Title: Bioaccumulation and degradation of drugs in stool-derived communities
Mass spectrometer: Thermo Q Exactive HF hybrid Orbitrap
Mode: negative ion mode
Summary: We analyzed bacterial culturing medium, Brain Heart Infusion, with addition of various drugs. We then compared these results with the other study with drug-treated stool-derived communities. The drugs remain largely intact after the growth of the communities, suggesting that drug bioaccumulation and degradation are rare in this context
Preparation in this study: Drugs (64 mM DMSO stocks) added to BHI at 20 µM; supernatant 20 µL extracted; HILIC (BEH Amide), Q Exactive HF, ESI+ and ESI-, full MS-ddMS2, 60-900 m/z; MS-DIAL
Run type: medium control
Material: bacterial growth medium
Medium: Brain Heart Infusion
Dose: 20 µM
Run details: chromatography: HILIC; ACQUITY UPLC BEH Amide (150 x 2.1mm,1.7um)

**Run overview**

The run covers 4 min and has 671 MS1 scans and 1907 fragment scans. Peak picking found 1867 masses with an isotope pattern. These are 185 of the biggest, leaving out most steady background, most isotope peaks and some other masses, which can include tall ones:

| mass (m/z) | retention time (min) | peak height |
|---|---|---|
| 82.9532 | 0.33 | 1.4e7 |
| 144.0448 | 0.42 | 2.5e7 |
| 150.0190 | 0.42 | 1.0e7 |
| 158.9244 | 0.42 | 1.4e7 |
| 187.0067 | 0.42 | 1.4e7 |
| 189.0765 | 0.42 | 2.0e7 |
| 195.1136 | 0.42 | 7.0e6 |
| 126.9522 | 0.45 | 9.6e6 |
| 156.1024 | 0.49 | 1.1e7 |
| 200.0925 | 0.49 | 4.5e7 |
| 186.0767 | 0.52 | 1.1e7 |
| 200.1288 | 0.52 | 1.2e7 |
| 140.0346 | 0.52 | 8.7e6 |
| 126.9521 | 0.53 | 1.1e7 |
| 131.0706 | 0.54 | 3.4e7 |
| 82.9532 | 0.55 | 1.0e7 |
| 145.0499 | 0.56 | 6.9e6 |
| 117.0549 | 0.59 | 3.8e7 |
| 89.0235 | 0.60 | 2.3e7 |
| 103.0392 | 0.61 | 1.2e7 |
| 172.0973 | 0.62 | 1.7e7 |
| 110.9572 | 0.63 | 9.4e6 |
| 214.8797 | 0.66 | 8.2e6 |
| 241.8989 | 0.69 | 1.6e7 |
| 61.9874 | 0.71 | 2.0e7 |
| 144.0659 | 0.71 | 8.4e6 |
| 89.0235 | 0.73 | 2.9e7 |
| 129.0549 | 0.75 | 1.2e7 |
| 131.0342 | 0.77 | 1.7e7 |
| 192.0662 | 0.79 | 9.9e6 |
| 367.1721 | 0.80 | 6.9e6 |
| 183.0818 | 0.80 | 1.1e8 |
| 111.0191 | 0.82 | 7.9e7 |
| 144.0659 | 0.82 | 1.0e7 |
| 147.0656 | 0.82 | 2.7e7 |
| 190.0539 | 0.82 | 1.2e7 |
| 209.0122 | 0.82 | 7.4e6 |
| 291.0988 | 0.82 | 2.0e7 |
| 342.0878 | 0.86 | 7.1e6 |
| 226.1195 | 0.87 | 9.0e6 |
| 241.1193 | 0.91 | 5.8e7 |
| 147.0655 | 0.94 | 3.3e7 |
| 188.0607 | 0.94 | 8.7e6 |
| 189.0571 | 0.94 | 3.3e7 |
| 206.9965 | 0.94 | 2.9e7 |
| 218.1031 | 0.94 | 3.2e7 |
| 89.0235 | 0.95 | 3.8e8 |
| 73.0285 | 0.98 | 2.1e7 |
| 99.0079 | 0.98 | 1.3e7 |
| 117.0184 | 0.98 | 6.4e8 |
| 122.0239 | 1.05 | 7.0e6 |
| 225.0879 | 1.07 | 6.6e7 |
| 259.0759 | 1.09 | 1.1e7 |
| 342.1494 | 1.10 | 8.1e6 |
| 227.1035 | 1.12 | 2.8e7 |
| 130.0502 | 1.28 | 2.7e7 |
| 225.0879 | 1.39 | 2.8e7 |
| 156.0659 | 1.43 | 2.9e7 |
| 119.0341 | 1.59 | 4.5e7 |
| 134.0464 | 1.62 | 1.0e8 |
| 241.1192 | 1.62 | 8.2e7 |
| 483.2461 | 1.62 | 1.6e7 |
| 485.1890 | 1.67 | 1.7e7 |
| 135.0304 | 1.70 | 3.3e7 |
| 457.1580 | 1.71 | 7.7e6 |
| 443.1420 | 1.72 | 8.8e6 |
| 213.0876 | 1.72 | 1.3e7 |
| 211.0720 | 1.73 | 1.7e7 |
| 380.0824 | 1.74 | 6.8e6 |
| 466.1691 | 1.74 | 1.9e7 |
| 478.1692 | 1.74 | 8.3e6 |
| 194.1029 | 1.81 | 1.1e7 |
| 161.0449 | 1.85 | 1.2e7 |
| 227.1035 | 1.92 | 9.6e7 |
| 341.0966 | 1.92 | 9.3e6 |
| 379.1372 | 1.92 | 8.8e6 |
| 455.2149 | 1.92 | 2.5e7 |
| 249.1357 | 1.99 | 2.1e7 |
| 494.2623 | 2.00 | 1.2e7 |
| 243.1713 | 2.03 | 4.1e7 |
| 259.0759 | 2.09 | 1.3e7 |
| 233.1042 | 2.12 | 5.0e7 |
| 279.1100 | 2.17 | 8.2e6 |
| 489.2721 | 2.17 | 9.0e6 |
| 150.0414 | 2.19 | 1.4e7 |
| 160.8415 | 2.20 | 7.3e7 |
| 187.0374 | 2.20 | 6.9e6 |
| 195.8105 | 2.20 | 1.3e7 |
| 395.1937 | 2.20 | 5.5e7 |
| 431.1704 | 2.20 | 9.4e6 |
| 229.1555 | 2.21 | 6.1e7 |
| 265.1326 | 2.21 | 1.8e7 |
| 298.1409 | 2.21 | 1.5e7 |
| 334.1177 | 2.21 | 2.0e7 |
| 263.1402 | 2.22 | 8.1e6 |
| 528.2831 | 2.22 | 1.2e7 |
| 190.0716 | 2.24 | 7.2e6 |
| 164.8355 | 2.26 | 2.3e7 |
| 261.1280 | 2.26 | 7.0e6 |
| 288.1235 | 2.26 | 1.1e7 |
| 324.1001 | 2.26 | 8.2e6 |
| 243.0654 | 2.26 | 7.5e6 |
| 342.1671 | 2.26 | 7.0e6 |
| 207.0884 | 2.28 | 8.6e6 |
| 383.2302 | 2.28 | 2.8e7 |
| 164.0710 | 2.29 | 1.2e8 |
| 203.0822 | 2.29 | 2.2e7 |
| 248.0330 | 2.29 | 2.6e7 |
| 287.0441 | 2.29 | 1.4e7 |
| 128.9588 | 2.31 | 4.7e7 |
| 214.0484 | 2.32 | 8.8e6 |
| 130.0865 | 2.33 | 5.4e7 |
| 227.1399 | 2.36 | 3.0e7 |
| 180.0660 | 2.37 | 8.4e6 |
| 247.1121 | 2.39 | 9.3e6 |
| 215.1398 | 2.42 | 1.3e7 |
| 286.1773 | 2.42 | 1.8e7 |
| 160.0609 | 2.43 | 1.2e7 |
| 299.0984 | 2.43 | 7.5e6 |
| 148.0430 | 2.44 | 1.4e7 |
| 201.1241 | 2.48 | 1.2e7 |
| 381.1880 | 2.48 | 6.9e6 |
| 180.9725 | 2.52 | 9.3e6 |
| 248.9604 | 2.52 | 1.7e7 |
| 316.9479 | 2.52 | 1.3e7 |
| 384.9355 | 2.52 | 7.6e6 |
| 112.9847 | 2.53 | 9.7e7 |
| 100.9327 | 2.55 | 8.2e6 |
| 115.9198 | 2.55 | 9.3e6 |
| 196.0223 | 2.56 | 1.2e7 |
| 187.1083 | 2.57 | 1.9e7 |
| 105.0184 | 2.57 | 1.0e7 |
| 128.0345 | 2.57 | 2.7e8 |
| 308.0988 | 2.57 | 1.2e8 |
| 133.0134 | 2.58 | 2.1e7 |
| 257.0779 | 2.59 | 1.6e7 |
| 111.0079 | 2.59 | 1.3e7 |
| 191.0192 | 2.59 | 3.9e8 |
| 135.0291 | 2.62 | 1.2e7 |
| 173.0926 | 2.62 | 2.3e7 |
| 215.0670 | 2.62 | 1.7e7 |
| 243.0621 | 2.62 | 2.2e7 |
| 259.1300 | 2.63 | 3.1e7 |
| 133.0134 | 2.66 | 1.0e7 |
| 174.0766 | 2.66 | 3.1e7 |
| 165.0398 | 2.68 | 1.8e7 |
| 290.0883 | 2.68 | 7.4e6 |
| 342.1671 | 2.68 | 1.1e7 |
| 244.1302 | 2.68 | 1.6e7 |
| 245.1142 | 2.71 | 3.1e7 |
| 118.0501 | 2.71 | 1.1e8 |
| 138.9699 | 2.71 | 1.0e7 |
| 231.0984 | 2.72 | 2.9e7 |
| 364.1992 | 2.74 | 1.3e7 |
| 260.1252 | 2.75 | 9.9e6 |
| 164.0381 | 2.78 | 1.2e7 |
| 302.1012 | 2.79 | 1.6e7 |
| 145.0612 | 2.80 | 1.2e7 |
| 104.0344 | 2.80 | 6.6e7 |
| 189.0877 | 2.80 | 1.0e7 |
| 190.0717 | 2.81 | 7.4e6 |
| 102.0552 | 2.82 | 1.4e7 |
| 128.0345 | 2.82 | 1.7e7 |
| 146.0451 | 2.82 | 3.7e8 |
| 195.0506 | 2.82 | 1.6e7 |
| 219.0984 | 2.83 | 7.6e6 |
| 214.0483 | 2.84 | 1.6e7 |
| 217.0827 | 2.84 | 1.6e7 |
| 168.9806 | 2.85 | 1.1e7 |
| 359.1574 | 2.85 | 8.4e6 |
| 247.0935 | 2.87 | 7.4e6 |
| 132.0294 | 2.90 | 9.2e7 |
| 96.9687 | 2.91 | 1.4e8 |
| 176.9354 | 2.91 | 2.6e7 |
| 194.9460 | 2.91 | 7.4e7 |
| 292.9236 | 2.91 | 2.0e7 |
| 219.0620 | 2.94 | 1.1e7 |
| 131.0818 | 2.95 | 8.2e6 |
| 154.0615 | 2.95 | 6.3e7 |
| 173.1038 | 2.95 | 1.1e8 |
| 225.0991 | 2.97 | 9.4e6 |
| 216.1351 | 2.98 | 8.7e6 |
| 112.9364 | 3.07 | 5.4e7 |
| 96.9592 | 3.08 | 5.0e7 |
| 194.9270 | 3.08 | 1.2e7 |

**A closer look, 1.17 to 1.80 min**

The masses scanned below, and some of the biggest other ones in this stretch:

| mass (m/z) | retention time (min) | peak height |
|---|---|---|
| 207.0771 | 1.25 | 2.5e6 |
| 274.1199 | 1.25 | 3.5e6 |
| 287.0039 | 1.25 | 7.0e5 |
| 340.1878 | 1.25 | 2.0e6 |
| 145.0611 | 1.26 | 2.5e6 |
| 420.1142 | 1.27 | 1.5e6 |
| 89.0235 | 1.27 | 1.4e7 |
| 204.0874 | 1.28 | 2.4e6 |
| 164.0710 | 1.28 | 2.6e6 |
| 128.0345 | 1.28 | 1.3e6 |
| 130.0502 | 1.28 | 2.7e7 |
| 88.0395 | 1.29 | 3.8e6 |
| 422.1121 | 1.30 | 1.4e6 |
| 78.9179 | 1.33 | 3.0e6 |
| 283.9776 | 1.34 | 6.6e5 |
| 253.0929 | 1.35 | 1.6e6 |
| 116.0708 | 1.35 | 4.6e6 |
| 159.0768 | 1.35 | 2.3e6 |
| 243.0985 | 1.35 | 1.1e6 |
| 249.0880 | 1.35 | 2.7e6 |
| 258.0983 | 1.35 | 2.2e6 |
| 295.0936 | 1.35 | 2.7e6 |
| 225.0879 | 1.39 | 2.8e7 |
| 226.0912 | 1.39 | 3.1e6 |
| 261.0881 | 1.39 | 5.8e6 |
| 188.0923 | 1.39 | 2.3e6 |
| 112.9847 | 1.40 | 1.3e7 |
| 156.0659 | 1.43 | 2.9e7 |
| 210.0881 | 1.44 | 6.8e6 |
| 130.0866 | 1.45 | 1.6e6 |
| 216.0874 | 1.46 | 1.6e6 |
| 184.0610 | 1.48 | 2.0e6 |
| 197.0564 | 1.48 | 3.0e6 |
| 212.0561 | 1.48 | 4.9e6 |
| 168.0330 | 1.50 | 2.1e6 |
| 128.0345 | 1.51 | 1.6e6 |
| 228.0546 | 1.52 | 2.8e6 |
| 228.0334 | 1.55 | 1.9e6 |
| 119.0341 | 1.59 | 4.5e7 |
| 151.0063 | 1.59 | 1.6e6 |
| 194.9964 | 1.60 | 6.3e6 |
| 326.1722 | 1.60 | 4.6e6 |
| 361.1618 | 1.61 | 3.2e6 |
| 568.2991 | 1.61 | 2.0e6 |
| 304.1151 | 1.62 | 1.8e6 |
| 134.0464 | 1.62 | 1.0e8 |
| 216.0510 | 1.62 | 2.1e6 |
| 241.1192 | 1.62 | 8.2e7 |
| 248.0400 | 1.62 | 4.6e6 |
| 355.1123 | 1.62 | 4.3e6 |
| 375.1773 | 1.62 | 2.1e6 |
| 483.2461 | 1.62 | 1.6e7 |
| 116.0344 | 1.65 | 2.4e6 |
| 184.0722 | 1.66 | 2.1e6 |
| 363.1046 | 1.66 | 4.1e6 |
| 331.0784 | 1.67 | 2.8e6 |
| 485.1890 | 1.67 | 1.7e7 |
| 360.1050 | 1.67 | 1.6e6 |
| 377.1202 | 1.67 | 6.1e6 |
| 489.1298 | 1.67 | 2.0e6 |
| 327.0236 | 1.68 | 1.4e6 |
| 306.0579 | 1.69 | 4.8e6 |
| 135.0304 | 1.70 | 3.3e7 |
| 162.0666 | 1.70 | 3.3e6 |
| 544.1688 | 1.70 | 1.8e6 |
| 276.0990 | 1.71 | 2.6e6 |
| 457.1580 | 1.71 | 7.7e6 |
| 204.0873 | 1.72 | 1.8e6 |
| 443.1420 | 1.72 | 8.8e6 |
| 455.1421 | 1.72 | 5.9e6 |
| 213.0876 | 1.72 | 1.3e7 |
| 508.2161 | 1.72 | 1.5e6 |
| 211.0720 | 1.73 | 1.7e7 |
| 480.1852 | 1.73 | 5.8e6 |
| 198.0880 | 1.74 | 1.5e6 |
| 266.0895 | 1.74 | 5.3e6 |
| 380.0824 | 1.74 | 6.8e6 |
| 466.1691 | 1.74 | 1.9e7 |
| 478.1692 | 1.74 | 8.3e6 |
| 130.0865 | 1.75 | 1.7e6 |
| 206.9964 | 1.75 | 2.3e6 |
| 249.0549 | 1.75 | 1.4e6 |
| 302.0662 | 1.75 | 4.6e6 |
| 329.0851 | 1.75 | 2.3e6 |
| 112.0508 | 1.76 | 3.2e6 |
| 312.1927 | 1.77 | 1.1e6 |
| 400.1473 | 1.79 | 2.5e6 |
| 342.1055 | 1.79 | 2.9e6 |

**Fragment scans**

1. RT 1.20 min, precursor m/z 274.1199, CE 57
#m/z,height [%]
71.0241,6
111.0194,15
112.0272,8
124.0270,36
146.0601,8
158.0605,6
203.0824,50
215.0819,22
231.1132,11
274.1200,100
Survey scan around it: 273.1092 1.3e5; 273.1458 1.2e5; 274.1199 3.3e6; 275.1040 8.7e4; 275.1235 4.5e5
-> [M-H]- of C14H17N3O3; probably Cyclo(S-Phe-S-Gln), NC(=O)CCC1NC(=O)C(Cc2ccccc2)NC1=O or a near isomer.
Fragment ions: 71.0241 = C2H3N2O-; 111.0194 = C4H3N2O2-; 146.0601 = C9H8NO-; 158.0605 = C10H8NO-; 203.0824 = C11H11N2O2- (C3H5NO lost); 215.0819 = C12H11N2O2- (C2H5NO lost); 231.1132 = C13H15N2O2- (HNCO lost); 274.1200 = C14H16N3O3- (precursor)

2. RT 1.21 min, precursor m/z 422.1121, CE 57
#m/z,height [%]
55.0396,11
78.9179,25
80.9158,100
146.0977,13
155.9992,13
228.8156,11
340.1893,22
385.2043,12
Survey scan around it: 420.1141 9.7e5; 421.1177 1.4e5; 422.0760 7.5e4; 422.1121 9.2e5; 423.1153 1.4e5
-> Tentative composition C17H23BrN7O-. What was isolated is the M+2 isotope of that ion.

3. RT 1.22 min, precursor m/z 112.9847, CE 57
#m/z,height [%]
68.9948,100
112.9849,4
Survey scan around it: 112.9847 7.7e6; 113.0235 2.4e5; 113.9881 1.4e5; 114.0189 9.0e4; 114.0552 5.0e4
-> Likely Trifluoroacetic acid, O=C(O)C(F)(F)F (C2HF3O2, [M-H]-). A better scan would help confirm this.
Chance of each structure for C2HF3O2 [M-H]-: Trifluoroacetic acid, O=C(O)C(F)(F)F (0.78); none of these (0.22)
Fragment ions: 68.9948 = CF3- (CO2 lost); 112.9849 = C2F3O2- (precursor)

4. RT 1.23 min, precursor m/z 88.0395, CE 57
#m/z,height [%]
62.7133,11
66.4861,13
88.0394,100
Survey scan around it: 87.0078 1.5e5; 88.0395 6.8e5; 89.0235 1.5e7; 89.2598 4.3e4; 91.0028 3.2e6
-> Tentative composition C3H6NO2-. May be an in-source fragment.

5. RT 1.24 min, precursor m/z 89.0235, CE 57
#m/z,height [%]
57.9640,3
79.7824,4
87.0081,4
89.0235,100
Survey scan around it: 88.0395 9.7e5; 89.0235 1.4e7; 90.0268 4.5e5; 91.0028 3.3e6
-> Ion formula C3H5O3-; adduct and structure open. A better scan would help confirm this.

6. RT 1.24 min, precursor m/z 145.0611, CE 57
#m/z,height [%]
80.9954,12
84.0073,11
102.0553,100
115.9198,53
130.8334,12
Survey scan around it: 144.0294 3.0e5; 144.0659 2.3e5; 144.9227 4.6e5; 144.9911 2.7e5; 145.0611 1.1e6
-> Likely formula C5H10N2O3 ([M-H]-, ion C5H9N2O3-). A better scan would help confirm this.
Chance of each structure for C5H10N2O3 [M-H]-: beta-Ureidoisobutyric acid, CC(CNC(N)=O)C(=O)O (0.31); 4-Ureido-butyric acid, NC(=O)NCCCC(=O)O (0.05); none of these (0.64)
Fragment ions: 84.0073 = C3H2NO2- (C2H7NO lost); 102.0553 = C4H8NO2- (HNCO lost)

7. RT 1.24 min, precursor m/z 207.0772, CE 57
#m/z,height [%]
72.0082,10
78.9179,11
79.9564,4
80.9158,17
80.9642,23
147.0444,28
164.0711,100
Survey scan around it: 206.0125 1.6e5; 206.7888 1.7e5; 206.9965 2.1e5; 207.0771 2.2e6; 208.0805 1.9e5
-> Likely N-carbamoylphenylalanine, NC(=O)NC(Cc1ccccc1)C(=O)O (C10H12N2O3, [M-H]-).
Chance of each structure for C10H12N2O3 [M-H]-: N-carbamoylphenylalanine, NC(=O)NC(Cc1ccccc1)C(=O)O (0.77); none of these (0.23)
Fragment ions: 72.0082 = C2H2NO2-; 147.0444 = C9H7O2- (CH4N2O lost); 164.0711 = C9H10NO2- (HNCO lost)

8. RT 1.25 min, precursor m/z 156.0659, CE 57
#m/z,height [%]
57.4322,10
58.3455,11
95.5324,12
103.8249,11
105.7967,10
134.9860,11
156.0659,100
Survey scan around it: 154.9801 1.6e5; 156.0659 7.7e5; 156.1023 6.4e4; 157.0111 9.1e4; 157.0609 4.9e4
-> Tentative composition C7H10NO3-. A better scan would help confirm this.

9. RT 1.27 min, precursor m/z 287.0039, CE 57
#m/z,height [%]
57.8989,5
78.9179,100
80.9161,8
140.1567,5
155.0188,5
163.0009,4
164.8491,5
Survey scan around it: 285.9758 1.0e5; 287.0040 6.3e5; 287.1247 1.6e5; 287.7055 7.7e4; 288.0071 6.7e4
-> [M-H]- of C10H13BrN2O3; best candidate, uncertain: Propallylonal, C=C(Br)CC1(C(C)C)C(=O)NC(=O)NC1=O. A better scan would help confirm this.
Chance of each structure for C10H13BrN2O3 [M-H]-: Propallylonal, C=C(Br)CC1(C(C)C)C(=O)NC(=O)NC1=O (0.61); none of these (0.39)
Fragment ions: 78.9179 = Br-

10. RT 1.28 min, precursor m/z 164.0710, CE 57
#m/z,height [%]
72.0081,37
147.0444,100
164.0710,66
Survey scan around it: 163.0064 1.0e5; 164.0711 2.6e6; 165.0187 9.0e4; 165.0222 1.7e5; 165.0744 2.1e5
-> Phenylalanine, NC(Cc1ccccc1)C(=O)O; C9H11NO2, [M-H]-. No standard was run.
Chance of each structure for C9H11NO2 [M-H]-: Phenylalanine, NC(Cc1ccccc1)C(=O)O (0.97); none of these (0.03)
Fragment ions: 72.0081 = C2H2NO2- (C7H8 lost); 147.0444 = C9H7O2- (NH3 lost); 164.0710 = C9H10NO2- (precursor)

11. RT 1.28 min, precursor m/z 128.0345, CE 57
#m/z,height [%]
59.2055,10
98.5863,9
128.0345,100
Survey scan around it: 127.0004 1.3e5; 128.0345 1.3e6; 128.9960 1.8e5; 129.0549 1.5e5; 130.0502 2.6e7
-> Ion formula C5H6NO3-; adduct and structure open. A better scan would help confirm this.

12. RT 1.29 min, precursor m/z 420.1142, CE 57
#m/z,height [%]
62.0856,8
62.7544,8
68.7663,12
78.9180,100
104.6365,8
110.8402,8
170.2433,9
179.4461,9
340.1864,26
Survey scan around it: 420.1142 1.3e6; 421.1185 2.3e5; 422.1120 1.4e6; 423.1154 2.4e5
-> Tentative composition C17H23BrN7O-.
Fragment ions: 78.9180 = Br-; 340.1864 = C17H22N7O- (HBr lost)

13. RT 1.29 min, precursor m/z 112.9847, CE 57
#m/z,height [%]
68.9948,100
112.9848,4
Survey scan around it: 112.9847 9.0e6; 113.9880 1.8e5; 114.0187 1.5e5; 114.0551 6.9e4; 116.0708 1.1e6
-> Likely Trifluoroacetic acid, O=C(O)C(F)(F)F (C2HF3O2, [M-H]-). A better scan would help confirm this.
Chance of each structure for C2HF3O2 [M-H]-: Trifluoroacetic acid, O=C(O)C(F)(F)F (0.77); none of these (0.23)
Fragment ions: 68.9948 = CF3- (CO2 lost); 112.9848 = C2F3O2- (precursor)

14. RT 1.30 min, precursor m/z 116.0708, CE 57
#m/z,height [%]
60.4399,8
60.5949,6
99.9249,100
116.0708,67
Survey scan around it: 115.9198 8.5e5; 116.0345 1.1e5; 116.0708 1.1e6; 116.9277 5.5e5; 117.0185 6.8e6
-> Ion formula C5H10NO2-; adduct and structure open. A better scan would help confirm this.

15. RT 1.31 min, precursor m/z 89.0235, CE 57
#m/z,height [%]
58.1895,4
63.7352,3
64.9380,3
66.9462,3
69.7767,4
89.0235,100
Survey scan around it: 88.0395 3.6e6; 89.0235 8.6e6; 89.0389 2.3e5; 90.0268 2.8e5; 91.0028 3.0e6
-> Ion formula C3H5O3-; adduct and structure open. A better scan would help confirm this.

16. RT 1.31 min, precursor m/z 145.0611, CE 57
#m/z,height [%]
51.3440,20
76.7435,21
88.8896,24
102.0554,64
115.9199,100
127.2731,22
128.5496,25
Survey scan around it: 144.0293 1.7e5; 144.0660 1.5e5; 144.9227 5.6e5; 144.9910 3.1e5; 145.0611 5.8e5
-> Tentative composition C5H9N2O3-. Some main peaks are unassigned, so the spectrum may be mixed. The spectrum may be mixed.

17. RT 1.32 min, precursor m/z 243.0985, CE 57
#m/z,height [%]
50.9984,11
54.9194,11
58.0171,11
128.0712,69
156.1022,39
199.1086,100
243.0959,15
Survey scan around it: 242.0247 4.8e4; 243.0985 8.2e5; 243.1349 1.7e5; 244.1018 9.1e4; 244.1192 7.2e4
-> Tentative composition C10H15N2O5-.
Fragment ions: 128.0712 = C6H10NO2-; 156.1022 = C8H14NO2- (C2HNO3 lost); 199.1086 = C9H15N2O3- (CO2 lost); 243.0959 = C10H15N2O5- (precursor)

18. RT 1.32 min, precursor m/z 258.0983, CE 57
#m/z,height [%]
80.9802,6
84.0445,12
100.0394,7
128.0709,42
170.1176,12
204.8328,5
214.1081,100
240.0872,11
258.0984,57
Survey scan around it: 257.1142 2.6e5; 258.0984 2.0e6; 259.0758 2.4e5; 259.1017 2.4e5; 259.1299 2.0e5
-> Tentative composition C11H16NO6-.
Chance of each structure for C11H17NO6 [M-H]-: 2-(oxane-2-carbonylamino)pentanedioic acid, O=C(O)CCC(NC(=O)C1CCCCO1)C(=O)O (0.05); O=C(O)CCC(C(=O)O)N1CCCCC1C(=O)O (in silico) (0.04); 2-[(2-methyloxolane-2-carbonyl)amino]pentanedioic acid, CC1(C(=O)NC(CCC(=O)O)C(=O)O)CCCO1 (0.04); none of these (0.87)
Fragment ions: 84.0445 = C4H6NO-; 100.0394 = C4H6NO2-; 128.0709 = C6H10NO2-; 170.1176 = C9H16NO2- (C2O4 lost); 214.1081 = C10H16NO4- (CO2 lost); 240.0872 = C11H14NO5- (H2O lost); 258.0984 = C11H16NO6- (precursor)

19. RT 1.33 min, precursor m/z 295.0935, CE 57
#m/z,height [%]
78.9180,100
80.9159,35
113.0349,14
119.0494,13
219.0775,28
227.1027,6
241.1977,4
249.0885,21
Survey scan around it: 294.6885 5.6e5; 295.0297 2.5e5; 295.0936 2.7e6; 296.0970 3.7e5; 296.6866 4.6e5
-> Tentative composition C13H15N2O6-.

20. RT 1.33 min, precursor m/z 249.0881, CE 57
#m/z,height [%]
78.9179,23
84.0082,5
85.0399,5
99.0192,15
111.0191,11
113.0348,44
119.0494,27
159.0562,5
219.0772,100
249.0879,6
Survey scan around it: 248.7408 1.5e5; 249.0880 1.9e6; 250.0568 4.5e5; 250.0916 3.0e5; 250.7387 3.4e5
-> Appears at about the same time as scan 19, which has this ion among its fragments, so it may be a piece broken off in the ion source. Without that clue: [M-H]- of C12H14N2O4; probably Cyclo-(D-seryl-tyrosyl), O=C1NC(Cc2ccc(O)cc2)C(=O)NC1CO or a near isomer. Class: Carboxylic acids and derivatives.
Fragment ions: 84.0082 = C3H2NO2-; 85.0399 = C3H5N2O-; 99.0192 = C3H3N2O2-; 111.0191 = C4H3N2O2-; 113.0348 = C4H5N2O2-; 119.0494 = C8H7O-; 159.0562 = C9H7N2O- (C3H6O3 lost); 219.0772 = C11H11N2O3- (CH2O lost); 249.0879 = C12H13N2O4- (precursor)

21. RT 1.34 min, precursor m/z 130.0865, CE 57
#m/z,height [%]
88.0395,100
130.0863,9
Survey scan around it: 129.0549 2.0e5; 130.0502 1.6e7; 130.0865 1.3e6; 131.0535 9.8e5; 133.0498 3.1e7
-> Ion formula C6H12NO2-; adduct and structure open. A better scan would help confirm this. The spectrum may be mixed.
Fragment ions: 88.0395 = C3H6NO2- (C3H6 lost); 130.0863 = C6H12NO2- (precursor)

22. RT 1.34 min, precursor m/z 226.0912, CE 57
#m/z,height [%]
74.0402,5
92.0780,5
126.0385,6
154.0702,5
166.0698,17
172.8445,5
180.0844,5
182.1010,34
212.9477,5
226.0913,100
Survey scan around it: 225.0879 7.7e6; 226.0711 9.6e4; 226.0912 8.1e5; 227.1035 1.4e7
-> Tentative composition C7H16NO7-. A better scan would help confirm this.
Fragment ions: 126.0385 = C2H8NO5-; 154.0702 = C4H12NO5- (C3H4O2 lost); 166.0698 = C5H12NO5- (C2H4O2 lost); 182.1010 = C6H16NO5- (CO2 lost); 226.0913 = C7H16NO7- (precursor)

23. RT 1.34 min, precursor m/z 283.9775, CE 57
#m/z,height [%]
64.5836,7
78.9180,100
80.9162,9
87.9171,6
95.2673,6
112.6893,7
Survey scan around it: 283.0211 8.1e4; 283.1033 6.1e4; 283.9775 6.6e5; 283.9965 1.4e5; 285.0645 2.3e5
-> Tentative composition C7H11BrNO6-.
Fragment ions: 78.9180 = Br-

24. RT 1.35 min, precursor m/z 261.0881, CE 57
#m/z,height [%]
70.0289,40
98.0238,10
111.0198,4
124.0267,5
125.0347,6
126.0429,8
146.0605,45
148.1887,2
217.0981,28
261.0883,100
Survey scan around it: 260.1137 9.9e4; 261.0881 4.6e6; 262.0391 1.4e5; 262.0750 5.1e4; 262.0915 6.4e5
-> Tentatively O=C(O)CC1NC(=O)C(Cc2ccccc2)NC1=O or a related isomer (C13H14N2O4, [M-H]-).
Fragment ions: 70.0289 = C3H4NO-; 98.0238 = C4H4NO2-; 111.0198 = C4H3N2O2-; 125.0347 = C5H5N2O2-; 146.0605 = C9H8NO-; 217.0981 = C12H13N2O2- (CO2 lost); 261.0883 = C13H13N2O4- (precursor)

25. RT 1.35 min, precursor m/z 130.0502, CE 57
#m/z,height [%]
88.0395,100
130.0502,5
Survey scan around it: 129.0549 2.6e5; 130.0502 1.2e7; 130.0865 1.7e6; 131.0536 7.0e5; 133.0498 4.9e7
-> Ion formula C5H8NO3-; adduct and structure open. A better scan would help confirm this.
Chance of each structure for C5H9NO3 [M-H]-: N-acetylalanine, CC(=O)NC(C)C(=O)O (0.20); N-Acetyl-beta-alanine, CC(=O)NCCC(=O)O (0.07); none of these (0.73)
Fragment ions: 88.0395 = C3H6NO2- (C2H2O lost); 130.0502 = C5H8NO3- (precursor)

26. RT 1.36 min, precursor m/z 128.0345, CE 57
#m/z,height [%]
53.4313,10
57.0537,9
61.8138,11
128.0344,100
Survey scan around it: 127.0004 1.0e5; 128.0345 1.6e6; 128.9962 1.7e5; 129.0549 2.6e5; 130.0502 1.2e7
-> Ion formula C5H6NO3-; adduct and structure open. A better scan would help confirm this.

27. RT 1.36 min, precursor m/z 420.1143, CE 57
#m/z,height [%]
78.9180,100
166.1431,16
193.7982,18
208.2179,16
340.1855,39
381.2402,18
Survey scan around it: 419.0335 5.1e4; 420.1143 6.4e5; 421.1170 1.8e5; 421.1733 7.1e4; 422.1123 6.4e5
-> Tentative composition C17H23BrN7O-. A better scan would help confirm this.
Fragment ions: 78.9180 = Br-; 340.1855 = C17H22N7O- (HBr lost)

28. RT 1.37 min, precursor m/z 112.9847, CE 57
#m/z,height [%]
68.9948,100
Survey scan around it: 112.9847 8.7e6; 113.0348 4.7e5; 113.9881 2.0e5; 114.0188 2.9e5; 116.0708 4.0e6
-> Likely Trifluoroacetic acid, O=C(O)C(F)(F)F (C2HF3O2, [M-H]-). A better scan would help confirm this.
Chance of each structure for C2HF3O2 [M-H]-: Trifluoroacetic acid, O=C(O)C(F)(F)F (0.77); none of these (0.23)
Fragment ions: 68.9948 = CF3- (CO2 lost)

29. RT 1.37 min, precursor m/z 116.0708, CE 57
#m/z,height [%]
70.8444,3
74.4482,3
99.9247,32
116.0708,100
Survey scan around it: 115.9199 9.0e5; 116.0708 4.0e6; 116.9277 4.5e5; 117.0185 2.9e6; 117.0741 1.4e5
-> Ion formula C5H10NO2-; adduct and structure open. A better scan would help confirm this.

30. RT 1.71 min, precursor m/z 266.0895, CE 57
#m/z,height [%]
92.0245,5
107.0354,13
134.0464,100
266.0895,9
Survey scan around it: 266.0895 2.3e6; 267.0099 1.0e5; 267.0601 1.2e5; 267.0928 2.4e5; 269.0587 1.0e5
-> Likely Adenosine, Nc1ncnc2c1ncn2C1OC(CO)C(O)C1O (C10H13N5O4, [M-H]-).
Chance of each structure for C10H13N5O4 [M-H]-: Adenosine, Nc1ncnc2c1ncn2C1OC(CO)C(O)C1O (0.78); none of these (0.22)
Fragment ions: 92.0245 = C4H2N3-; 134.0464 = C5H4N5- deprotonated adenine; 266.0895 = C10H12N5O4- (precursor)

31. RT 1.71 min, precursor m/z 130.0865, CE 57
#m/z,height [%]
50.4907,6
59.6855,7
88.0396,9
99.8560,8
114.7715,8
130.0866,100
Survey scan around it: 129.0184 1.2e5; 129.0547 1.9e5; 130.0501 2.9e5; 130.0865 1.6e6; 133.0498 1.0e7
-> Ion formula C6H12NO2-; adduct and structure open. A better scan would help confirm this.

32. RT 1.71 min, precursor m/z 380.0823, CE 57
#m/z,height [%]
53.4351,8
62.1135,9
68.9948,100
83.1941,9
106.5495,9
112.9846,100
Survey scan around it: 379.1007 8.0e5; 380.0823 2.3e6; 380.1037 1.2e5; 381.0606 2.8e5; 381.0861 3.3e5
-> Elutes with scan 30, and together they fit one molecule, C10H13N5O4, as [M-H]- there and [M+CF3COO]- here. Likely Adenosine, Nc1ncnc2c1ncn2C1OC(CO)C(O)C1O (C10H13N5O4, [M+CF3COO]-). This ion alone may not settle the call.
Fragment ions: 68.9948 = CF3-; 112.9846 = C2F3O2-

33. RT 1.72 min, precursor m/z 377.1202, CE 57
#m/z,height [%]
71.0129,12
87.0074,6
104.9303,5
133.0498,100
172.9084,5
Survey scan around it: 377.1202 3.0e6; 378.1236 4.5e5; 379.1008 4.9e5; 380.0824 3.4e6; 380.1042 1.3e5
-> Ranked ion formulas (unconfirmed): C14H21N2O10-, score 0.47; C23H18FO4-, score 0.14.

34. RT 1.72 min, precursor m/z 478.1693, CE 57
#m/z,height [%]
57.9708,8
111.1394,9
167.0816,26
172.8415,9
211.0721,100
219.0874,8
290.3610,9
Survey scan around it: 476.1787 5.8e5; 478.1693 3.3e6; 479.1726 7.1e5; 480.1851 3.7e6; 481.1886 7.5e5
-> Ranked ion formulas (unconfirmed): C16H33NO13P-, score 0.20.

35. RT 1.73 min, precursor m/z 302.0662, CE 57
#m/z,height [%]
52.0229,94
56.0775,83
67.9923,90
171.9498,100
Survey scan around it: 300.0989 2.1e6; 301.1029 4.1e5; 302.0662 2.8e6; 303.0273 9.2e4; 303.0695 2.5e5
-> Elutes with scan 30, and the two masses fit one molecule, C10H13N5O4, as [M-H]- there and [M+Cl]- here. The ion is then C10H13ClN5O4-.

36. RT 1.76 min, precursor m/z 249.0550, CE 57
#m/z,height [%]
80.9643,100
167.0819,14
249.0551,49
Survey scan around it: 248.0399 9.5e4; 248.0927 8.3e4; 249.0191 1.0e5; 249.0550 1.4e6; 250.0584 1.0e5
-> Likely formula C8H14N2O5S ([M-H]-, ion C8H13N2O5S-). A better scan would help confirm this.
Chance of each structure for C8H14N2O5S [M-H]-: CC(C)C1NC(=O)C(CS(=O)(=O)O)NC1=O (in silico) (0.14); none of these (0.86)
Fragment ions: 80.9643 = HO3S-; 167.0819 = C8H11N2O2- (H2O3S lost); 249.0551 = C8H13N2O5S- (precursor)

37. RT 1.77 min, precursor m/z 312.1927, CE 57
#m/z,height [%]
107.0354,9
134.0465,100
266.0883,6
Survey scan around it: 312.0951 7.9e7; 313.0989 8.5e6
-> Tentative composition C15H26N3O4-. The call may need more than this one scan.
Fragment ions: 107.0354 = C3H7O4-; 134.0465 = C4H8NO4-

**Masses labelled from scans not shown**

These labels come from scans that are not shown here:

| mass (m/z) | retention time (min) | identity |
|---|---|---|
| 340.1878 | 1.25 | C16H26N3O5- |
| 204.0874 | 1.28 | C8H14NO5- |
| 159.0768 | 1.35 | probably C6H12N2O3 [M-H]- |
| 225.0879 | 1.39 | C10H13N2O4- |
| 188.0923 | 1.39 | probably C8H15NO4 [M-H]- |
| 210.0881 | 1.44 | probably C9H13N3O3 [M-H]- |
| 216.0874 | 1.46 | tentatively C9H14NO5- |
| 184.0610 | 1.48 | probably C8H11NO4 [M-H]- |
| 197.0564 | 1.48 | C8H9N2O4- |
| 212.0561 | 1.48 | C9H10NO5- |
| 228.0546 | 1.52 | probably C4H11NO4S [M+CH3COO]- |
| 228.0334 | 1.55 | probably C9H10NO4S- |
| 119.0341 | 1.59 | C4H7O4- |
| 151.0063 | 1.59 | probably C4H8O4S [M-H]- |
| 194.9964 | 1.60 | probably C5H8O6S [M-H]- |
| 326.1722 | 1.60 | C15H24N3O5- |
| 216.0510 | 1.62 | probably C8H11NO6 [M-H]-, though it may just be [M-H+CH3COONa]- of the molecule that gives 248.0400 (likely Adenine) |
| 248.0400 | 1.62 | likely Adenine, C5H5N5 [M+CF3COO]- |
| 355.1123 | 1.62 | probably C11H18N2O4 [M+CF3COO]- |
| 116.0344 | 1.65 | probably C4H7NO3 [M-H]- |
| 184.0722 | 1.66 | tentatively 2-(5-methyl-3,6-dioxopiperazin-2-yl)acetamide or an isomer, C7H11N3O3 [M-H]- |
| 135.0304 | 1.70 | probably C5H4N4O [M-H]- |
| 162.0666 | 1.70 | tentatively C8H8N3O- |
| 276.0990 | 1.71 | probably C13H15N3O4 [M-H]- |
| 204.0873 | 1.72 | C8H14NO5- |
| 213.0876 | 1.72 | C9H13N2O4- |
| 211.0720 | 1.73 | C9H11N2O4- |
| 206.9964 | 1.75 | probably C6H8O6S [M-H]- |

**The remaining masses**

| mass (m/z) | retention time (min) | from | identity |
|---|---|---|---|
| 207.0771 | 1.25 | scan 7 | likely N-carbamoylphenylalanine, C10H12N2O3 [M-H]- |
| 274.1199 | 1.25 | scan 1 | likely Cyclo(S-Phe-S-Gln) or an isomer, C14H17N3O3 [M-H]- |
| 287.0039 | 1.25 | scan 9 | tentatively Propallylonal, C10H13BrN2O3 [M-H]- |
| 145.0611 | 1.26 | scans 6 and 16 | probably C5H10N2O3 [M-H]- |
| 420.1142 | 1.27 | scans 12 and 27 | tentatively C17H23BrN7O- |
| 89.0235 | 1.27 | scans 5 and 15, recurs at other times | probably C3H5O3- (perhaps background, or a peak's tail) |
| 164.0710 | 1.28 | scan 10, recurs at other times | Phenylalanine, C9H11NO2 [M-H]- (perhaps background, or a peak's tail) |
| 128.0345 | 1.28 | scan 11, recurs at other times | probably C5H6NO3- (perhaps background, or a peak's tail) |
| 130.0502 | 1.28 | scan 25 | probably C5H8NO3- |
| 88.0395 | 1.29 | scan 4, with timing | C3H6NO2-, probably an in-source fragment of the molecule that gives 130.0502 (C5H8NO3-) |
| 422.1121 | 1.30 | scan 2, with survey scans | probably an isotope peak of 420.1142 |
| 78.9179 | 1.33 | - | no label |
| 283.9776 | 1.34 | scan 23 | tentatively C7H11BrNO6- |
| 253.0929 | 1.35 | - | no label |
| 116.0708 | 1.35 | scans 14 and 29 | probably C5H10NO2- |
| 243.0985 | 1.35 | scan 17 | tentatively C10H15N2O5- |
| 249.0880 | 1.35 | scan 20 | likely Cyclo-(D-seryl-tyrosyl) or an isomer, C12H14N2O4 [M-H]- |
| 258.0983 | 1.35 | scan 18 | tentatively C11H16NO6- |
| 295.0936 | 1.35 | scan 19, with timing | probably [M+HCOO]- of the molecule that gives 249.0880 (likely Cyclo-(D-seryl-tyrosyl) or an isomer) |
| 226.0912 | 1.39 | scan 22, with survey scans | probably an isotope peak of 225.0879, and not the ion that its scan alone suggests |
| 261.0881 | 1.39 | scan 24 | tentatively O=C(O)CC1NC(=O)C(Cc2ccccc2)NC1=O or an isomer, C13H14N2O4 [M-H]- |
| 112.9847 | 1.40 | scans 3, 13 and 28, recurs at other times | likely Trifluoroacetic acid, C2HF3O2 [M-H]-, usually a lab contaminant (perhaps background, or a peak's tail) |
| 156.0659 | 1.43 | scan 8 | tentatively C7H10NO3- |
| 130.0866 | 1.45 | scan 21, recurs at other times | probably C6H12NO2- (the spectrum may be mixed) (perhaps background, or a peak's tail) |
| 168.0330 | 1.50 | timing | probably [M-H]- of the molecule that gives 228.0546 (C4H11NO4S) |
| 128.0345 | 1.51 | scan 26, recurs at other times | probably C5H6NO3- (perhaps background, or a peak's tail) |
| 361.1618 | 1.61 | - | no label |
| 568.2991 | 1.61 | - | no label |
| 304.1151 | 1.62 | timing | probably [M+NO3]- of the molecule that gives 355.1123 (C11H18N2O4) |
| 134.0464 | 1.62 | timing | probably [M-H]- of the molecule that gives 248.0400 (likely Adenine) |
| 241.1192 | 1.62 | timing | probably [M-H]- of the molecule that gives 355.1123 (C11H18N2O4) |
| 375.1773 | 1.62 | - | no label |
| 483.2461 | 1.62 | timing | probably [2M-H]- of the molecule that gives 355.1123 (C11H18N2O4) |
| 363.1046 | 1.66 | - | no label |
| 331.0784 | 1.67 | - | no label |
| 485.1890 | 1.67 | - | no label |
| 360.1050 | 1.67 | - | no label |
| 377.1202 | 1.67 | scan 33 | no label |
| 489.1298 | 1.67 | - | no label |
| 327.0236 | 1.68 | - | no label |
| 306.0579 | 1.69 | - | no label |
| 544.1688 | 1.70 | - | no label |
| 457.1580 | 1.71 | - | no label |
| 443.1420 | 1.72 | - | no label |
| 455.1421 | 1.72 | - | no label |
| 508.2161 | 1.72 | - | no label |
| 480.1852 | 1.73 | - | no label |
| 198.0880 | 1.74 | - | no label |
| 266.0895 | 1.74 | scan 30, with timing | probably [M-H]- of the molecule that gives 380.0824 (likely Adenosine) |
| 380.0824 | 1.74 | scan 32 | likely Adenosine, C10H13N5O4 [M+CF3COO]- |
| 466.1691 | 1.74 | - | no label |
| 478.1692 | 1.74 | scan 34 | no label |
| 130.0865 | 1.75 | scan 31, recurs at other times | probably C6H12NO2- (perhaps background, or a peak's tail) |
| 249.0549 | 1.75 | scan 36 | probably C8H14N2O5S [M-H]- |
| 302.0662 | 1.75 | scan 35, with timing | probably [M+Cl]- of the molecule that gives 380.0824 (likely Adenosine) |
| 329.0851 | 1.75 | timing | probably [M+NO3]- of the molecule that gives 380.0824 (likely Adenosine) |
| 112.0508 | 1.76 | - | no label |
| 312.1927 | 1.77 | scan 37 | tentatively C15H26N3O4- |
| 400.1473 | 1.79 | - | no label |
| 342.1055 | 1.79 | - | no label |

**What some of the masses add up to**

- At 1.35 min, 2 masses probably come from one molecule, likely Cyclo-(D-seryl-tyrosyl) or an isomer (C12H14N2O4): 249.0880 [M-H]- and 295.0936 [M+HCOO]-.
- At 1.52 min, 2 masses probably come from one molecule, C4H11NO4S: 228.0546 [M+CH3COO]- and 168.0330 [M-H]-.
- At 1.62 min, 2 masses probably come from one molecule, likely Adenine (C5H5N5): 248.0400 [M+CF3COO]- and 134.0464 [M-H]-.
- At 1.62 min, 4 masses probably come from one molecule, C11H18N2O4: 355.1123 [M+CF3COO]-, 241.1192 [M-H]-, 304.1151 [M+NO3]- and 483.2461 [2M-H]-.
- At 1.74 min, 4 masses probably come from one molecule, likely Adenosine (C10H13N5O4): 380.0824 [M+CF3COO]-, 266.0895 [M-H]-, 302.0662 [M+Cl]- and 329.0851 [M+NO3]-.